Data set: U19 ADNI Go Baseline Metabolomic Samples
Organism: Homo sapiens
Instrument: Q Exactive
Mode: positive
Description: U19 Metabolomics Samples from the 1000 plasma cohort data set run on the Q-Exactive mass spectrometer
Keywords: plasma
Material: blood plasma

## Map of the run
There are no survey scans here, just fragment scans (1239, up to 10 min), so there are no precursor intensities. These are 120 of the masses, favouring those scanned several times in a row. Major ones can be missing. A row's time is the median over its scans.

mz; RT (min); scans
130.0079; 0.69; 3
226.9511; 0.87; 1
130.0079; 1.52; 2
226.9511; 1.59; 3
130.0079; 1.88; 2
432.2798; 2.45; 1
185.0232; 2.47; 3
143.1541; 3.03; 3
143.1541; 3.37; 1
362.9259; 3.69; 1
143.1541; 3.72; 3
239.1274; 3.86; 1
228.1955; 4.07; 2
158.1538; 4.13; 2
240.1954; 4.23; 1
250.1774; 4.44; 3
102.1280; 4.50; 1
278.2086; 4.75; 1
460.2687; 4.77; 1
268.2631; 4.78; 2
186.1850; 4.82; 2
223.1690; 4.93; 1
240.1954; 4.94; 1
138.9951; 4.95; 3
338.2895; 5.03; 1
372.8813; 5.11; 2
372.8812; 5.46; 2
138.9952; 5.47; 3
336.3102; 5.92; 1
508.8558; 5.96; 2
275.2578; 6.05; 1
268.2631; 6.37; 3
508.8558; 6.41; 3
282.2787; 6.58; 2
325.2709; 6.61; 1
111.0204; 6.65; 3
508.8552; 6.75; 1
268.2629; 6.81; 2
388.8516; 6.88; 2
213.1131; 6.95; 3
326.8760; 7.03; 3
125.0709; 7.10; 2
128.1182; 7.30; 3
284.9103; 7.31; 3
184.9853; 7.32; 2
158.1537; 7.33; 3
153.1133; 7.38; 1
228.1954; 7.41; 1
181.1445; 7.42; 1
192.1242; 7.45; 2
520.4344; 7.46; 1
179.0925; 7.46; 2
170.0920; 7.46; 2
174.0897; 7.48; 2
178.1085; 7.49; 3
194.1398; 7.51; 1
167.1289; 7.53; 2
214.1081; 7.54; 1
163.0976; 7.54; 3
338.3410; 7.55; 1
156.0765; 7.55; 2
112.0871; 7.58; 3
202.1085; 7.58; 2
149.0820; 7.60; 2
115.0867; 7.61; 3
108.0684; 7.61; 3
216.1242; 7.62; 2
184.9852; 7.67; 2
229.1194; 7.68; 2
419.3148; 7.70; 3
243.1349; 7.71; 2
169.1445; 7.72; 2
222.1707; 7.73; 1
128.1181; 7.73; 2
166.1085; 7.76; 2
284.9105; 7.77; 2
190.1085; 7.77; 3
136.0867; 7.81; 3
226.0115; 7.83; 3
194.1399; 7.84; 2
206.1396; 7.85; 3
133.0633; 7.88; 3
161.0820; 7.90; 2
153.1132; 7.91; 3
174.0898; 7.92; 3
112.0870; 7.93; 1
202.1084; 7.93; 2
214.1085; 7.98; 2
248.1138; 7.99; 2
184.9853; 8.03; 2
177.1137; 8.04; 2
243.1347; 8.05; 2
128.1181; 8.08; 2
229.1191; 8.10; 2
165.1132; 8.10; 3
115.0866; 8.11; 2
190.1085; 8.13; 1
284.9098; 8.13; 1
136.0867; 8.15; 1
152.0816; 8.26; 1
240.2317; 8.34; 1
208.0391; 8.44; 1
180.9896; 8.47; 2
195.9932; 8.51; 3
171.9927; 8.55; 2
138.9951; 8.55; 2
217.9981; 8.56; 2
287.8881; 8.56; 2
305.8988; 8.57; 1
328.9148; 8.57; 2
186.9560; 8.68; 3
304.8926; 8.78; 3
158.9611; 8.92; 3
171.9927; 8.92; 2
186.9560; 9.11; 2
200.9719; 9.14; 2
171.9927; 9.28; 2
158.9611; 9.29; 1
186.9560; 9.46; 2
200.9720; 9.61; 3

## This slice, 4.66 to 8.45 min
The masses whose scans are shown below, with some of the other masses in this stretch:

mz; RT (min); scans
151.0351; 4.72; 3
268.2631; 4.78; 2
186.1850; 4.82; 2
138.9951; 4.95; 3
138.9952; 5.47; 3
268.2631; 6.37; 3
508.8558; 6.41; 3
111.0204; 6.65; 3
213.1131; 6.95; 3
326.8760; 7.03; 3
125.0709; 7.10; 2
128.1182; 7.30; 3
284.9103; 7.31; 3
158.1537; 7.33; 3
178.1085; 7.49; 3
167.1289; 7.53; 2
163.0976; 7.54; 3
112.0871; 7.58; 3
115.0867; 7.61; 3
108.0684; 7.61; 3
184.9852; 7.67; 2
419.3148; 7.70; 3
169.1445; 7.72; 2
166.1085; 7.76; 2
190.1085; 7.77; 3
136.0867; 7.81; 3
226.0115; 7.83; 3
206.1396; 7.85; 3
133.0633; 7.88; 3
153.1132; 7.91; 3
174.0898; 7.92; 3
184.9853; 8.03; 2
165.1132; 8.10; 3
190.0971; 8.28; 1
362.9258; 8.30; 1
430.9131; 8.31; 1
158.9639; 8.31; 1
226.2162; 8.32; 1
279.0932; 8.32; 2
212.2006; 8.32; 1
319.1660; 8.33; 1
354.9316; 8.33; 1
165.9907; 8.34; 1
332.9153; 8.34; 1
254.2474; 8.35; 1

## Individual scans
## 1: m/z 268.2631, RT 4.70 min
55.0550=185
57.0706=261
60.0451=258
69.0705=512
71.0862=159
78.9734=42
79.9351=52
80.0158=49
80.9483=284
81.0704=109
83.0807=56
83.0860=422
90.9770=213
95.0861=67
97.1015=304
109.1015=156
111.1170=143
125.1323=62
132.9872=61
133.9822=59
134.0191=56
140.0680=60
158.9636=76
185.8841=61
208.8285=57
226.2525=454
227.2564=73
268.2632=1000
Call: Ion formula probably C17H34NO+.
Peaks: 55.0550 = C4H7+; 57.0706 = C4H9+; 60.0451 = C2H6NO+; 69.0705 = C5H9+ (C12H25NO lost); 71.0862 = C5H11+ (C12H23NO lost); 81.0704 = C6H9+ (C11H25NO lost); 83.0860 = C6H11+ (C11H23NO lost); 95.0861 = C7H11+ (C10H23NO lost); 97.1015 = C7H13+ (C10H21NO lost); 109.1015 = C8H13+ (C9H21NO lost); 111.1170 = C8H15+ (C9H19NO lost); 125.1323 = C9H17+ (C8H17NO lost); 226.2525 = C15H32N+ (C2H2O lost); 268.2632 = C17H34NO+ (precursor)

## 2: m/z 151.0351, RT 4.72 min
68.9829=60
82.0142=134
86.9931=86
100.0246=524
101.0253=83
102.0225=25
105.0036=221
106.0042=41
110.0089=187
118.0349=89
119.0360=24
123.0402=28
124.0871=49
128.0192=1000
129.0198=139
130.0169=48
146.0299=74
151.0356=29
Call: Probably not a sample metabolite as such: magnesium adduct ion, MgC5H7N2O2+.

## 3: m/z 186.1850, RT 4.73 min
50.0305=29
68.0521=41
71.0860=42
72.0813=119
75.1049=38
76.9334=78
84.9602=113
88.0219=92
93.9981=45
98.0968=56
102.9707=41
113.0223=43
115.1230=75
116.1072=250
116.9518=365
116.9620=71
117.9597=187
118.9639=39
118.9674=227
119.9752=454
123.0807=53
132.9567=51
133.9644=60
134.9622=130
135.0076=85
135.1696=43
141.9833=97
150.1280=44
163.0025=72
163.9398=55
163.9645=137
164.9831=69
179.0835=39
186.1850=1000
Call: Ion C11H24NO+, likely [M+H]+ of C11H23NO; structure open. Some main peaks are unassigned, so the spectrum may be mixed.

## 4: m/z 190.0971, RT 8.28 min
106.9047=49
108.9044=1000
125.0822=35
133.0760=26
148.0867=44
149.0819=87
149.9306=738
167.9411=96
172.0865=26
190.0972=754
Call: Likely inorganic or metal-containing ion. This scan alone may not settle the call.

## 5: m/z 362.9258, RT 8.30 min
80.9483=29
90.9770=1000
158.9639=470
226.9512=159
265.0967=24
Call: Likely salt cluster ion.

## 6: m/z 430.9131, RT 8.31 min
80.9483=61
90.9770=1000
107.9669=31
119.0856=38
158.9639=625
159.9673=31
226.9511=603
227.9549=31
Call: Likely salt cluster ion.

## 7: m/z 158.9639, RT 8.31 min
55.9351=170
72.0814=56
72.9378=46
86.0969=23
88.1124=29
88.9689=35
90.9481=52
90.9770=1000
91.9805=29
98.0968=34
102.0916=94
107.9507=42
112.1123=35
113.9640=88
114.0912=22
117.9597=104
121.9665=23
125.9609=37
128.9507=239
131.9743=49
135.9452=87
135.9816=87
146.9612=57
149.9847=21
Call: Likely salt cluster ion.

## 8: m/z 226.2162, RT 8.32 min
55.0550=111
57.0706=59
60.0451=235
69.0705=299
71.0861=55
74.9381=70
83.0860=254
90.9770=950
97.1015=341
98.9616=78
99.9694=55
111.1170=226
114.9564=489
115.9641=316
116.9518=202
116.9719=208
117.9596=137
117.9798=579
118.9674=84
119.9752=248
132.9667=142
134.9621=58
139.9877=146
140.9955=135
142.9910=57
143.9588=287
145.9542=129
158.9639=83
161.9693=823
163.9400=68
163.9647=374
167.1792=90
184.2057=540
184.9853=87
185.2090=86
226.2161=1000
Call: Likely inorganic or metal-containing ion.

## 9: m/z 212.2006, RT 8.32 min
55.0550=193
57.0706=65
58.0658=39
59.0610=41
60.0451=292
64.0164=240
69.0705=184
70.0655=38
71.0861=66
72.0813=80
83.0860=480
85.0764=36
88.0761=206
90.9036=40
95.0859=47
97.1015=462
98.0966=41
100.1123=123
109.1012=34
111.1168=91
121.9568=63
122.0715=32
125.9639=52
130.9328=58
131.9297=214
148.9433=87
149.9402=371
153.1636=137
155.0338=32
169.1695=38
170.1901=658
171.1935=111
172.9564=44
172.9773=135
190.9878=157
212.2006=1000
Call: Ion C13H26NO+, likely [M+H]+ of C13H25NO; structure open.
Peaks: 55.0550 = C4H7+ (C9H19NO lost); 57.0706 = C4H9+ (C9H17NO lost); 58.0658 = C3H8N+ (C10H18O lost); 60.0451 = C2H6NO+ (C11H20 lost); 69.0705 = C5H9+ (C8H17NO lost); 70.0655 = C4H8N+ (C9H18O lost); 71.0861 = C5H11+ (C8H15NO lost); 72.0813 = C4H10N+ (C9H16O lost); 83.0860 = C6H11+ (C7H15NO lost); 88.0761 = C4H10NO+ (C9H16 lost); 95.0859 = C7H11+ (C6H15NO lost); 97.1015 = C7H13+ (C6H13NO lost); 98.0966 = C6H12N+ (C7H14O lost); 100.1123 = C6H14N+ (C7H12O lost); 109.1012 = C8H13+ (C5H13NO lost); 111.1168 = C8H15+ (C5H11NO lost); 153.1636 = C11H21+ (C2H5NO lost); 170.1901 = C11H24N+ (C2H2O lost); 212.2006 = C13H26NO+ (precursor)

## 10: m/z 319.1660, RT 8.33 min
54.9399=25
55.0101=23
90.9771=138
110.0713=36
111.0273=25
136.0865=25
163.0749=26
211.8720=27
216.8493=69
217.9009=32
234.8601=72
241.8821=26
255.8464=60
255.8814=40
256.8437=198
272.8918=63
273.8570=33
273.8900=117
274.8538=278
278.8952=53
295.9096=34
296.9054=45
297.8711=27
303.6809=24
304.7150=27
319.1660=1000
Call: Small ions: 136.0865 C7H10N3+, 110.0713 C5H8N3+. Formula: undetermined. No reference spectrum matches.

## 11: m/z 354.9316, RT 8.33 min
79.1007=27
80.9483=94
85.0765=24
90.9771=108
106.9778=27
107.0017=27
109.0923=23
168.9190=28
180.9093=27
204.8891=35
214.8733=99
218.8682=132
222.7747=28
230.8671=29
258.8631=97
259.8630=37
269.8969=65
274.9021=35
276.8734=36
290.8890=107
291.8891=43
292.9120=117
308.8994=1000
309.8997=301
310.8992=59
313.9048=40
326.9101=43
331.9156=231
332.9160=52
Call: Likely inorganic or metal-containing ion.

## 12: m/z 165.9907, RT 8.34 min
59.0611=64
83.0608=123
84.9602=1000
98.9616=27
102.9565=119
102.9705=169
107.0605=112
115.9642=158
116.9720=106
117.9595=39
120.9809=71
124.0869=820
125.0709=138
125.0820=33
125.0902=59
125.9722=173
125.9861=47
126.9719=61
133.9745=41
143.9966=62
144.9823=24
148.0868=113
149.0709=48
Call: Likely inorganic or metal-containing ion. This scan alone may not settle the call.

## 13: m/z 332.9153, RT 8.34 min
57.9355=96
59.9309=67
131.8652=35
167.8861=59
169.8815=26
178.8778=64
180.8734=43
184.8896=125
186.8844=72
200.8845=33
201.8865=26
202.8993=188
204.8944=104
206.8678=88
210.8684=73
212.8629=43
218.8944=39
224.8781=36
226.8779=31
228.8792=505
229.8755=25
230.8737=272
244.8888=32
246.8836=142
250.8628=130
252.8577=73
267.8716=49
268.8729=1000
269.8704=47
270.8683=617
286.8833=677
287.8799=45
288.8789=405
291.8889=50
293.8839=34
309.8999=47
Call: Likely inorganic or metal-containing ion.

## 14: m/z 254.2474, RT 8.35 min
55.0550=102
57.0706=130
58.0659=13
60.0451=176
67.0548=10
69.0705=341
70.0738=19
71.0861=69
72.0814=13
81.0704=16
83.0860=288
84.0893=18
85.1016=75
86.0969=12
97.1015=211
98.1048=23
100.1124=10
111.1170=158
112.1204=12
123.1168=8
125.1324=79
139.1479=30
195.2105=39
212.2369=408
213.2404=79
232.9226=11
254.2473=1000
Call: Ion C16H32NO+, likely [M+H]+ of C16H31NO; structure open.
Peaks: 55.0550 = C4H7+ (C12H25NO lost); 57.0706 = C4H9+ (C12H23NO lost); 60.0451 = C2H6NO+ (C14H26 lost); 69.0705 = C5H9+ (C11H23NO lost); 71.0861 = C5H11+ (C11H21NO lost); 83.0860 = C6H11+ (C10H21NO lost); 85.1016 = C6H13+ (C10H19NO lost); 97.1015 = C7H13+ (C9H19NO lost); 111.1170 = C8H15+ (C8H17NO lost); 125.1324 = C9H17+ (C7H15NO lost); 139.1479 = C10H19+ (C6H13NO lost); 195.2105 = C14H27+ (C2H5NO lost); 212.2369 = C14H30N+ (C2H2O lost); 254.2473 = C16H32NO+ (precursor)

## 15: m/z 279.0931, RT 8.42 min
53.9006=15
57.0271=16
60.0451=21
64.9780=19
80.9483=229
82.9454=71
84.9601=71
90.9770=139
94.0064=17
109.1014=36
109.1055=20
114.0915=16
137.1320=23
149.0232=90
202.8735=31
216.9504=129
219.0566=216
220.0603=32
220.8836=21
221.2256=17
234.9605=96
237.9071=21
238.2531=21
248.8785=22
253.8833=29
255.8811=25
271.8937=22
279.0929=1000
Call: The ion is C18H16OP+. This scan alone may not settle the call.

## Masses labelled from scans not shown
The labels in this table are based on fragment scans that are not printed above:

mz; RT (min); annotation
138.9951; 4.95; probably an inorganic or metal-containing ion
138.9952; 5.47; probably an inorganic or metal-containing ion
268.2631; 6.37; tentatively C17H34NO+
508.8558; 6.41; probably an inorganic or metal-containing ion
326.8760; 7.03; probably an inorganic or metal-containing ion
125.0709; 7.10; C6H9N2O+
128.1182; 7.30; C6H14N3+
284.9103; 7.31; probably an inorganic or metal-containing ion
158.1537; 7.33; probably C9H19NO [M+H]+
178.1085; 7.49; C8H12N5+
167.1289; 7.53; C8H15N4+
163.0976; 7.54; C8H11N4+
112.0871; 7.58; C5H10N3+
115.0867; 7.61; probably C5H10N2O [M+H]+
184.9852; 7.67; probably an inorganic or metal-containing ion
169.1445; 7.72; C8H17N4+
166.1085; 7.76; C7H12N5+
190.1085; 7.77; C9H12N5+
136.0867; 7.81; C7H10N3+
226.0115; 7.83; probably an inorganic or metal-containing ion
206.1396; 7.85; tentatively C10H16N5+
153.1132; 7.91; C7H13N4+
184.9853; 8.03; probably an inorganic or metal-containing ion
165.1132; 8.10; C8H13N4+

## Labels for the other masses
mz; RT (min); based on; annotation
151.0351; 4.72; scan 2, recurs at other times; probably a magnesium adduct ion (perhaps background, or a peak's tail)
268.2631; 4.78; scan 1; tentatively C17H34NO+
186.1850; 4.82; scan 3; probably C11H23NO [M+H]+ (the spectrum may be mixed)
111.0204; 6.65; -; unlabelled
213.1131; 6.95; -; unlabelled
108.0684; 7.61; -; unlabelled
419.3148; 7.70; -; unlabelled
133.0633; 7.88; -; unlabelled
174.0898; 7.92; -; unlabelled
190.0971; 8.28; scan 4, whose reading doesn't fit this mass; unlabelled
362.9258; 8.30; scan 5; probably a salt cluster ion
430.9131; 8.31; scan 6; probably a salt cluster ion
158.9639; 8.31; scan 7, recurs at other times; probably a salt cluster ion (perhaps background, or a peak's tail)
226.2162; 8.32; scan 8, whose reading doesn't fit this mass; unlabelled
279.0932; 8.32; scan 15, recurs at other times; probably C18H16OP+ (perhaps background, or a peak's tail)
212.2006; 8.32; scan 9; probably C13H25NO [M+H]+
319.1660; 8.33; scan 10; unlabelled
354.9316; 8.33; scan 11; probably an inorganic or metal-containing ion
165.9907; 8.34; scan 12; probably an inorganic or metal-containing ion
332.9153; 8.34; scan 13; probably an inorganic or metal-containing ion
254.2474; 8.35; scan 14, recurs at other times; probably C16H31NO [M+H]+ (perhaps background, or a peak's tail)